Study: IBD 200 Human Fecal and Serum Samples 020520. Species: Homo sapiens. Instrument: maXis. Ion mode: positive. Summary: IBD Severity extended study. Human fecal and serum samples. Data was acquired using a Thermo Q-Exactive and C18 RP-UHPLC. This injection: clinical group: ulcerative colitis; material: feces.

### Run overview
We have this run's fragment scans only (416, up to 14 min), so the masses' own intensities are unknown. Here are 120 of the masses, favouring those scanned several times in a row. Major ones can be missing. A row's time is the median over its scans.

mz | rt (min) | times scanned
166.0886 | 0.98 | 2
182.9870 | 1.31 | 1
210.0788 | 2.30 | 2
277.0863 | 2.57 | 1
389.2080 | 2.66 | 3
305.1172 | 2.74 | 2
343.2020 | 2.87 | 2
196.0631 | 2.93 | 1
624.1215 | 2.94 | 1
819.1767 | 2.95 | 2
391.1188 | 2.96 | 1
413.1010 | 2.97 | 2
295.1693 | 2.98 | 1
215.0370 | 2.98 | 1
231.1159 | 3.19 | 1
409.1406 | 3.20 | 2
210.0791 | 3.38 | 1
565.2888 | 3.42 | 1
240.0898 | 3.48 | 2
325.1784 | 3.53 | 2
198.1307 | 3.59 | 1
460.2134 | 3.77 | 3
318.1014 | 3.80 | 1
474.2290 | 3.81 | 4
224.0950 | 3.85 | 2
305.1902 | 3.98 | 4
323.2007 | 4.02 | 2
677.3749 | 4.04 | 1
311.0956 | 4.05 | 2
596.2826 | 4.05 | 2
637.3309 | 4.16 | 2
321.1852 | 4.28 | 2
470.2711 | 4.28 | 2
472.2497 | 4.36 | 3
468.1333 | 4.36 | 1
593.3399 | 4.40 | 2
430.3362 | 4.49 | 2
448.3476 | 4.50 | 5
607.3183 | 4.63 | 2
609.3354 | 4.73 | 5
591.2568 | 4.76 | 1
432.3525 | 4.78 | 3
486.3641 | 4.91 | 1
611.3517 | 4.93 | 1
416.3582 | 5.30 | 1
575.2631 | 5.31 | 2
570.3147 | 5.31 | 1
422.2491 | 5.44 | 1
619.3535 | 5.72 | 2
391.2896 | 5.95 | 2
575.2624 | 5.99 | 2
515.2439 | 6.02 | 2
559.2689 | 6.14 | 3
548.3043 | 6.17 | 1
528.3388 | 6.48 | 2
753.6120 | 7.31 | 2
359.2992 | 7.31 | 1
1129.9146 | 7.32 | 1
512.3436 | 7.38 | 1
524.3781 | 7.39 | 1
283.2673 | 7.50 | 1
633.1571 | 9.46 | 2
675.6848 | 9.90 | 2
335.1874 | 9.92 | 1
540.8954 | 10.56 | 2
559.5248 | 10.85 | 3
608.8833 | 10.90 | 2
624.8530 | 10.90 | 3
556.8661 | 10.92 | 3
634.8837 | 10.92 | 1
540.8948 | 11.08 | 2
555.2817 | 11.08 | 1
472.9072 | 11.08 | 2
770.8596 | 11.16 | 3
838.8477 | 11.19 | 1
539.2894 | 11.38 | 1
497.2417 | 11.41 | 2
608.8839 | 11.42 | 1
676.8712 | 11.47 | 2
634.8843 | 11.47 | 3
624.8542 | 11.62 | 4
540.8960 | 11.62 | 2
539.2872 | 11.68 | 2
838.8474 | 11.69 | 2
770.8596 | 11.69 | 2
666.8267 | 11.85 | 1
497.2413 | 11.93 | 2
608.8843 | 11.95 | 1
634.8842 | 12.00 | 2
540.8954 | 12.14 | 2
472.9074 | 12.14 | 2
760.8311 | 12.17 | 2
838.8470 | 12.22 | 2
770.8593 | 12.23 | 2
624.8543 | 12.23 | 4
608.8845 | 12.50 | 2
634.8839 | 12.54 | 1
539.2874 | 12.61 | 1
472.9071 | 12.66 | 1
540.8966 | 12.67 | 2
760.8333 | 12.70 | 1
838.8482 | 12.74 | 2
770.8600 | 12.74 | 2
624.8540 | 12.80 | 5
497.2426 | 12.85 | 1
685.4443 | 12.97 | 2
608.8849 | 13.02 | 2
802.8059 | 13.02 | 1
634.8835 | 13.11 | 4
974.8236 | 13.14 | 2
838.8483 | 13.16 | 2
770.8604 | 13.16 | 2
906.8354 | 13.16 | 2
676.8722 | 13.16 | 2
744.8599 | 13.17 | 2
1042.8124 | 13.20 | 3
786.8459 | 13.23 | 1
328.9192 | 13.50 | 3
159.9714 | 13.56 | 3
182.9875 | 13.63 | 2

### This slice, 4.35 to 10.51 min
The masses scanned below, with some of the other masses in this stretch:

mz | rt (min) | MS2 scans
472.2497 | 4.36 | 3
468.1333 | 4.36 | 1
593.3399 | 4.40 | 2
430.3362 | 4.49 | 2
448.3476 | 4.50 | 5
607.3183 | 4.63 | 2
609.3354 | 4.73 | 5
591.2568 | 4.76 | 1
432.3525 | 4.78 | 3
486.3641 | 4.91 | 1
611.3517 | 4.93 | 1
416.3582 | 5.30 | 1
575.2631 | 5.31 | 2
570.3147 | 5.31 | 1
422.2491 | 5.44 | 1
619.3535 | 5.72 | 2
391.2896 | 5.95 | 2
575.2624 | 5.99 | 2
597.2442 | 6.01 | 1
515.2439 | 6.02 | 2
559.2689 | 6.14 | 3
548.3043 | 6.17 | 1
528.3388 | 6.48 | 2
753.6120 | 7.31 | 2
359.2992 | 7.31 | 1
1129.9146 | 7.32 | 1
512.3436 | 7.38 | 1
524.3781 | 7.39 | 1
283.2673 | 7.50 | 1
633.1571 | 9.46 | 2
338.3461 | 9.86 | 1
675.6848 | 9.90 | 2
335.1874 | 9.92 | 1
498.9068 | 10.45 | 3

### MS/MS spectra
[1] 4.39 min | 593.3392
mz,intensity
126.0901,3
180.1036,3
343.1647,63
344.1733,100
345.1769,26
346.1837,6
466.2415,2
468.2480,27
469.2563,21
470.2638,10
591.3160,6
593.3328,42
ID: Ion C33H45N4O6+, likely [M+H]+ of C33H44N4O6; structure open. Confidence 0.88. Class: Tetrapyrroles and derivatives.
Chance of each structure for C33H44N4O6 [M+H]+: CCC1=C(C)C(=O)NC1CC1=NC(=Cc2[nH]c(CC3NC(=O)C(CC)C3C)c(C)c2CCC(=O)O)C(CCC(=O)O)=C1C (in silico) (12%); CCC=C(C)C(Cc1[nH]c(C=C2N=C(CC3NC(=O)C(C)=C3CC)C(C)=C2CCC(=O)O)c(CCC(=O)O)c1C)NC=O (4%); other (84%)
Annotated peaks: 344.1733 = C22H22N3O+; 469.2563 = C28H37O6+; 593.3328 = C33H45N4O6+ (precursor)

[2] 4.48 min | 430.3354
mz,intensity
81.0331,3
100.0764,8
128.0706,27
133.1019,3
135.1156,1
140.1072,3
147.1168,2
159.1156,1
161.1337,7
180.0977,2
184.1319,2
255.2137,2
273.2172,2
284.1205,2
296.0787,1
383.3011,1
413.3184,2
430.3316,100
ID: Ion C27H44NO3+, likely [M+H]+ of C27H43NO3; structure open. Confidence 0.88.
Annotated peaks: 81.0331 = C5H5O+; 100.0764 = C5H10NO+; 128.0706 = C6H10NO2+; 133.1019 = C10H13+; 135.1156 = C10H15+; 140.1072 = C8H14NO+; 147.1168 = C11H15+; 159.1156 = C12H15+; 161.1337 = C12H17+; 184.1319 = C10H18NO2+; 430.3316 = C27H44NO3+ (precursor)

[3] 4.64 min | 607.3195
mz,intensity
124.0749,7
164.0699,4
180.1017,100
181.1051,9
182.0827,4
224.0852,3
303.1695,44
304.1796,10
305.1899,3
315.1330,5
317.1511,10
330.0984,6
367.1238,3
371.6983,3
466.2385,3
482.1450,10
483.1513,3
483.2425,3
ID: Ion C33H43N4O7+, likely [M+H]+ of C33H42N4O7; structure open. Confidence 0.87. Class: Tetrapyrroles and derivatives.
Annotated peaks: 124.0749 = C7H10NO+; 180.1017 = C10H14NO2+; 182.0827 = C9H12NO3+; 304.1796 = C20H22N3+

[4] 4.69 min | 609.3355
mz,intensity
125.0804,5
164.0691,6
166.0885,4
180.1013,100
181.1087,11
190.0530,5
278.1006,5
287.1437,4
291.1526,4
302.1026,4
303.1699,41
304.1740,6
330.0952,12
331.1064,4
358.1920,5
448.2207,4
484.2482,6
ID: Ion C33H45N4O7+, likely [M+H]+ of C33H44N4O7; structure open. Confidence 0.79. Class: Tetrapyrroles and derivatives. A better scan would help confirm this.
Chance of each structure for C33H44N4O7 [M+H]+: CCC1=C(C)C(Cc2[nH]c(Cc3[nH]c(CC4NC(=O)C(C)=C4CCO)c(C)c3CCC(=O)O)c(CCC(=O)O)c2C)NC1=O (22%); CC=C1C(=O)NC(Cc2[nH]c(Cc3[nH]c(=CC4NC(=O)C(C)C4CC)c(=CO)c3CCC(=O)O)c(CCC(=O)O)c2C)C1C (3%); CCC1C(=O)NC(Cc2[nH]c(Cc3[nH]c(C=C4NC(=O)C(C)C4CC)c(C)c3CCC(=O)O)c(CCC(=O)O)c2C)C1=CO (3%); other (72%)
Annotated peaks: 125.0804 = C5H9N4+; 180.1013 = C10H14NO2+; 287.1437 = C21H19O+; 291.1526 = C12H23N2O6+; 303.1699 = C17H23N2O3+; 330.0952 = C17H16NO6+; 358.1920 = C23H24N3O+

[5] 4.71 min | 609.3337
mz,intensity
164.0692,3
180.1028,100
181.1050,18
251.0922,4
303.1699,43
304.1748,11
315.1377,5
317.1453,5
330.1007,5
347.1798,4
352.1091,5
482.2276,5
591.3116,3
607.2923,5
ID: Ion C33H45N4O7+, likely [M+H]+ of C33H44N4O7; structure open. Confidence 0.80. Class: Tetrapyrroles and derivatives. A better scan would help confirm this.
Chance of each structure for C33H44N4O7 [M+H]+: CCC1=C(C)C(Cc2[nH]c(Cc3[nH]c(CC4NC(=O)C(C)=C4CCO)c(C)c3CCC(=O)O)c(CCC(=O)O)c2C)NC1=O (22%); CC=C1C(=O)NC(Cc2[nH]c(Cc3[nH]c(=CC4NC(=O)C(C)C4CC)c(=CO)c3CCC(=O)O)c(CCC(=O)O)c2C)C1C (3%); CCC1C(=O)NC(Cc2[nH]c(Cc3[nH]c(C=C4NC(=O)C(C)C4CC)c(C)c3CCC(=O)O)c(CCC(=O)O)c2C)C1=CO (3%); other (72%)
Annotated peaks: 180.1028 = C10H14NO2+; 303.1699 = C17H23N2O3+; 315.1377 = C22H19O2+; 317.1453 = C12H21N4O6+; 347.1798 = C15H27N2O7+

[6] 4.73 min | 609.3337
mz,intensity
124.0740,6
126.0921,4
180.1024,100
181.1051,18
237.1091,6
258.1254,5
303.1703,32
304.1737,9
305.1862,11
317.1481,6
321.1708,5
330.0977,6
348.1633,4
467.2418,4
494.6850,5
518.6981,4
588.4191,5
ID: Ion C33H45N4O7+, likely [M+H]+ of C33H44N4O7; structure open. Confidence 0.84. Class: Tetrapyrroles and derivatives.
Annotated peaks: 126.0921 = C7H12NO+; 180.1024 = C10H14NO2+; 237.1091 = C8H17N2O6+; 303.1703 = C17H23N2O3+; 330.0977 = C17H16NO6+; 467.2418 = C28H35O6+

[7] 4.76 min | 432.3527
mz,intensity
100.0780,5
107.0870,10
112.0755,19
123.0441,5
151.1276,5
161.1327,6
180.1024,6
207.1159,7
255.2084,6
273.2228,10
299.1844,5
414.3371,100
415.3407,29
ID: [M+H]+ of C27H45NO3; a weak lead is CC1CNC2C(C)C3C(CC4C5CCC6CC(O)CCC6(C)C5CCC43C)OC2(O)C1 or something close to it. Confidence 0.51. Class: Steroids and steroid derivatives.
Chance of each structure for C27H45NO3 [M+H]+: CC1CNC2C(C)C3C(CC4C5CCC6CC(O)CCC6(C)C5CCC43C)OC2(O)C1 (35%); CC1CNC2(CC1O)OC1CC3C4CCC5CC(O)CCC5(C)C4CCC3(C)C1C2C (6%); Peimine, CC1CCC2N(C1)CC1C3CC4C(CC(O)C5CC(O)CCC54C)C3CCC1C2(C)O (3%); other (56%)
Annotated peaks: 107.0870 = C8H11+; 112.0755 = C6H10NO+; 123.0441 = C7H7O2+; 161.1327 = C12H17+; 180.1024 = C10H14NO2+; 207.1159 = C16H15+; 255.2084 = C19H27+; 273.2228 = C19H29O+; 414.3371 = C27H44NO2+ (H2O lost)

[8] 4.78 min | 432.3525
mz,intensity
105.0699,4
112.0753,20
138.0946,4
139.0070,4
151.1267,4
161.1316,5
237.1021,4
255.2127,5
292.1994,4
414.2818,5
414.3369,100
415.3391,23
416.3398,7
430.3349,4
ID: [M+H]+ of C27H45NO3; a weak lead is CC1CNC2C(C)C3C(CC4C5CCC6CC(O)CCC6(C)C5CCC43C)OC2(O)C1 or something close to it. Confidence 0.51. Class: Steroids and steroid derivatives.
Chance of each structure for C27H45NO3 [M+H]+: CC1CNC2C(C)C3C(CC4C5CCC6CC(O)CCC6(C)C5CCC43C)OC2(O)C1 (35%); CC1CNC2(CC1O)OC1CC3C4CCC5CC(O)CCC5(C)C4CCC3(C)C1C2C (6%); Peimine, CC1CCC2N(C1)CC1C3CC4C(CC(O)C5CC(O)CCC54C)C3CCC1C2(C)O (3%); other (56%)
Annotated peaks: 105.0699 = C8H9+; 112.0753 = C6H10NO+; 161.1316 = C12H17+; 255.2127 = C19H27+; 414.3369 = C27H44NO2+ (H2O lost)

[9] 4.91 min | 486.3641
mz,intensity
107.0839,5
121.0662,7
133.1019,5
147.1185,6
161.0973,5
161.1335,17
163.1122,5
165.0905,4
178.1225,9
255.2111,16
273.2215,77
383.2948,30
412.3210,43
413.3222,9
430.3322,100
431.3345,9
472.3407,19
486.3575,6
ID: Tentative composition C30H48NO4+. Confidence 0.89. Class: Steroids and steroid derivatives.
Chance of each structure for C30H47NO4 [M+H]+: CC(=O)OC1CCC2(C)C(CCC3C2CCC2(C)C3CC3OC4(CCC(C)CN4C=O)C(C)C32)C1 (11%); CCC(=O)OC1CCC2(C)C(CCC3C2CCC2(C)C3CC3OC4(NCC(C)CC4=O)C(C)C32)C1 (in silico) (4%); other (85%)
Annotated peaks: 107.0839 = C8H11+; 121.0662 = C8H9O+; 133.1019 = C10H13+; 147.1185 = C11H15+; 161.0973 = C11H13O+; 161.1335 = C12H17+; 163.1122 = C11H15O+; 165.0905 = C10H13O2+; 178.1225 = C11H16NO+; 255.2111 = C19H27+; 273.2215 = C19H29O+; 383.2948 = C26H39O2+; 412.3210 = C27H42NO2+ (C3H6O2 lost); 430.3322 = C27H44NO3+ (C3H4O lost); 472.3407 = C29H46NO4+ (CH2 lost); 486.3575 = C30H48NO4+ (precursor)

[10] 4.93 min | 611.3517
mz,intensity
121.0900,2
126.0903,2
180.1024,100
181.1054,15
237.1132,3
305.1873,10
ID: Tentative composition C33H47N4O7+. Confidence 0.88. Class: Tetrapyrroles and derivatives.
Annotated peaks: 180.1024 = C10H14NO2+

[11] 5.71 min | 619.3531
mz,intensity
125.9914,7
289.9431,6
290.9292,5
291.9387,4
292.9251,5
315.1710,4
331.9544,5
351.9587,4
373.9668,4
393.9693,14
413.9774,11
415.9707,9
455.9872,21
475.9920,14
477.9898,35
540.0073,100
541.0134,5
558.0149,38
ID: Tentative composition C33H48N4NaO6+. A better scan would help confirm this. Much of the strong signal is not assigned to this ion.

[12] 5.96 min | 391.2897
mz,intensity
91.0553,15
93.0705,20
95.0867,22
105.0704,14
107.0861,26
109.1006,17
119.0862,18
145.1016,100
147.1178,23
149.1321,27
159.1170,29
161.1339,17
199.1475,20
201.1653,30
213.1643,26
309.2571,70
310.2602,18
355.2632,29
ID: Tentatively 12-Ketolithocholic acid, CC(CCC(=O)O)C1CCC2C3CCC4CC(O)CCC4(C)C3CC(=O)C12C (C24H38O4, [M+H]+). Confidence 0.55. Class: Steroids and steroid derivatives.
Chance of each structure for C24H38O4 [M+H]+: 12-Ketolithocholic acid, CC(CCC(=O)O)C1CCC2C3CCC4CC(O)CCC4(C)C3CC(=O)C12C (55%); CC(CC(O)C(=O)O)C1CCC2C3CCC4CCCCC4(C)C3CC(=O)C12C (5%); 7beta-Hydroxy-12-oxo-5beta-cholan-24-oic Acid, CC(CCC(=O)O)C1CCC2C3C(O)CC4CCCCC4(C)C3CC(=O)C12C (4%); other (36%)
Annotated peaks: 91.0553 = C7H7+; 93.0705 = C7H9+; 95.0867 = C7H11+; 105.0704 = C8H9+; 107.0861 = C8H11+; 109.1006 = C8H13+; 119.0862 = C9H11+; 145.1016 = C11H13+; 147.1178 = C11H15+; 149.1321 = C11H17+; 159.1170 = C12H15+; 161.1339 = C12H17+; 199.1475 = C15H19+; 201.1653 = C15H21+; 213.1643 = C16H21+; 309.2571 = C23H33+; 355.2632 = C24H35O2+ (2 H2O lost)

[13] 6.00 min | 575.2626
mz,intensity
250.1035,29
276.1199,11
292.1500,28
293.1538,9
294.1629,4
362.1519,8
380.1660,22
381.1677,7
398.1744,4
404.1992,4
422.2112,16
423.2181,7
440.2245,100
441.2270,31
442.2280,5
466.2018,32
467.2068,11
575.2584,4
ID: [M+H]+ of C33H35FN2O6: para-Hydroxyatorvastatin, CC(C)c1c(C(=O)Nc2ccc(O)cc2)c(-c2ccccc2)c(-c2ccc(F)cc2)n1CCC(O)CC(O)CC(=O)O, or an isomer much like it. Confidence 0.94. Class: Pyrroles.
Annotated peaks: 250.1035 = C17H13FN+; 292.1500 = C20H19FN+; 294.1629 = C20H21FN+; 575.2584 = C33H36FN2O6+ (precursor)

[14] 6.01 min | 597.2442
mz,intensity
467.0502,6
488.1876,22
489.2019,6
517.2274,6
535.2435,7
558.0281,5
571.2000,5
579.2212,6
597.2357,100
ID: Comes out with scan 13, and together they fit one molecule, C33H35FN2O6, as [M+H]+ there and [M+Na]+ here. Without that clue: Tentatively ortho-Hydroxyatorvastatin, CC(C)c1c(C(=O)Nc2ccccc2O)c(-c2ccccc2)c(-c2ccc(F)cc2)n1CCC(O)CC(O)CC(=O)O (C33H35FN2O6, [M+Na]+). Confidence 0.52. Class: Pyrroles. This ion alone may not settle the call.
Annotated peaks: 579.2212 = C33H33FN2NaO5+ (H2O lost); 597.2357 = C33H35FN2NaO6+ (precursor)

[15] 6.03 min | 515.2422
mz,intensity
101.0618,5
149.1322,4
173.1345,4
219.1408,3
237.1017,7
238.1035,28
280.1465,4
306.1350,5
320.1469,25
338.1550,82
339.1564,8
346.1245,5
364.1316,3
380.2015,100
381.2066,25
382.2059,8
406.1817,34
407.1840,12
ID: Ion C31H32FN2O4+, likely [M+H]+ of C31H31FN2O4; structure open. Confidence 0.84.
Chance of each structure for C31H31FN2O4 [M+H]+: CC(C)c1c(C(=O)Nc2ccc(O)cc2)c(-c2ccccc2)c(-c2ccc(F)cc2)n1CCCCC(=O)O (in silico) (16%); other (84%)
Annotated peaks: 173.1345 = C10H18FO+; 238.1035 = C16H13FN+; 346.1245 = C22H17FNO2+

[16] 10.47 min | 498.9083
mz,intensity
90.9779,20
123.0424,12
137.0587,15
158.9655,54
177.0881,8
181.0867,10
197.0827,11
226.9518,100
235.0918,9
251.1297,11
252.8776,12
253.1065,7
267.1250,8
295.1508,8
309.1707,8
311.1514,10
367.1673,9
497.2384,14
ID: Likely salt cluster ion: C7H7O14Na8+. Confidence 0.64.

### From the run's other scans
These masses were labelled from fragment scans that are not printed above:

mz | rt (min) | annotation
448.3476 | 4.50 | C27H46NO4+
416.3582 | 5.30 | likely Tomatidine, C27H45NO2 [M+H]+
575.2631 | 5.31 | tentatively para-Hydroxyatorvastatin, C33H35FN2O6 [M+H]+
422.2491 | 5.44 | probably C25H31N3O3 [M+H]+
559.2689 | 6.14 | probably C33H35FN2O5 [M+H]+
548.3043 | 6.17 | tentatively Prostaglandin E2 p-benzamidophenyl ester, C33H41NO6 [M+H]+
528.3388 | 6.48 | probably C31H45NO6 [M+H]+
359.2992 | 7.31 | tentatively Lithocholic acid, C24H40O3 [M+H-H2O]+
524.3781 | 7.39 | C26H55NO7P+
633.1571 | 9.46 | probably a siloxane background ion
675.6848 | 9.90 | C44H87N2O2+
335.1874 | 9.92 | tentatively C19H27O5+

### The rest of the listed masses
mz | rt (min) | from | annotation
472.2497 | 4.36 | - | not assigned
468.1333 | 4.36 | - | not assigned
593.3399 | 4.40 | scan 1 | probably C33H44N4O6 [M+H]+
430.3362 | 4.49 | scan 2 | probably C27H43NO3 [M+H]+
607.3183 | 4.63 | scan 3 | probably C33H42N4O7 [M+H]+
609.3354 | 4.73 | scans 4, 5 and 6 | probably C33H44N4O7 [M+H]+
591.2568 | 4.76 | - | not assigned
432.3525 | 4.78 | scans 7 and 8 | tentatively CC1CNC2C(C)C3C(CC4C5CCC6CC(O)CCC6(C)C5CCC43C)OC2(O)C1 or an isomer, C27H45NO3 [M+H]+
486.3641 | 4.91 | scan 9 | tentatively C30H48NO4+
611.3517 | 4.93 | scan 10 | tentatively C33H47N4O7+
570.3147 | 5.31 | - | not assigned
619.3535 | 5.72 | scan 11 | tentatively C33H48N4NaO6+ (the spectrum may be mixed)
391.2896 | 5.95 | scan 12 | tentatively 12-Ketolithocholic acid, C24H38O4 [M+H]+
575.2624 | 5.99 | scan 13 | para-Hydroxyatorvastatin or an isomer, C33H35FN2O6 [M+H]+
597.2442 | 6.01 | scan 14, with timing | tentatively ortho-Hydroxyatorvastatin, C33H35FN2O6 [M+Na]+, though it may just be [M+Na]+ of the molecule that gives 575.2624 (para-Hydroxyatorvastatin or an isomer)
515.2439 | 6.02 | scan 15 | probably C31H31FN2O4 [M+H]+
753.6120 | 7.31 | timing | probably [2M+H]+ of the molecule that gives 359.2992 (tentatively Lithocholic acid)
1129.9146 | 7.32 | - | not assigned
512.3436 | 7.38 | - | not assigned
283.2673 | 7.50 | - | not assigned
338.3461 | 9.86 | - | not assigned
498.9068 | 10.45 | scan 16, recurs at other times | probably a salt cluster ion (perhaps background, or a peak's tail)

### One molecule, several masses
- At 7.31 min, 2 masses probably come from one molecule, tentatively Lithocholic acid (C24H40O3): 359.2992 [M+H-H2O]+ and 753.6120 [2M+H]+.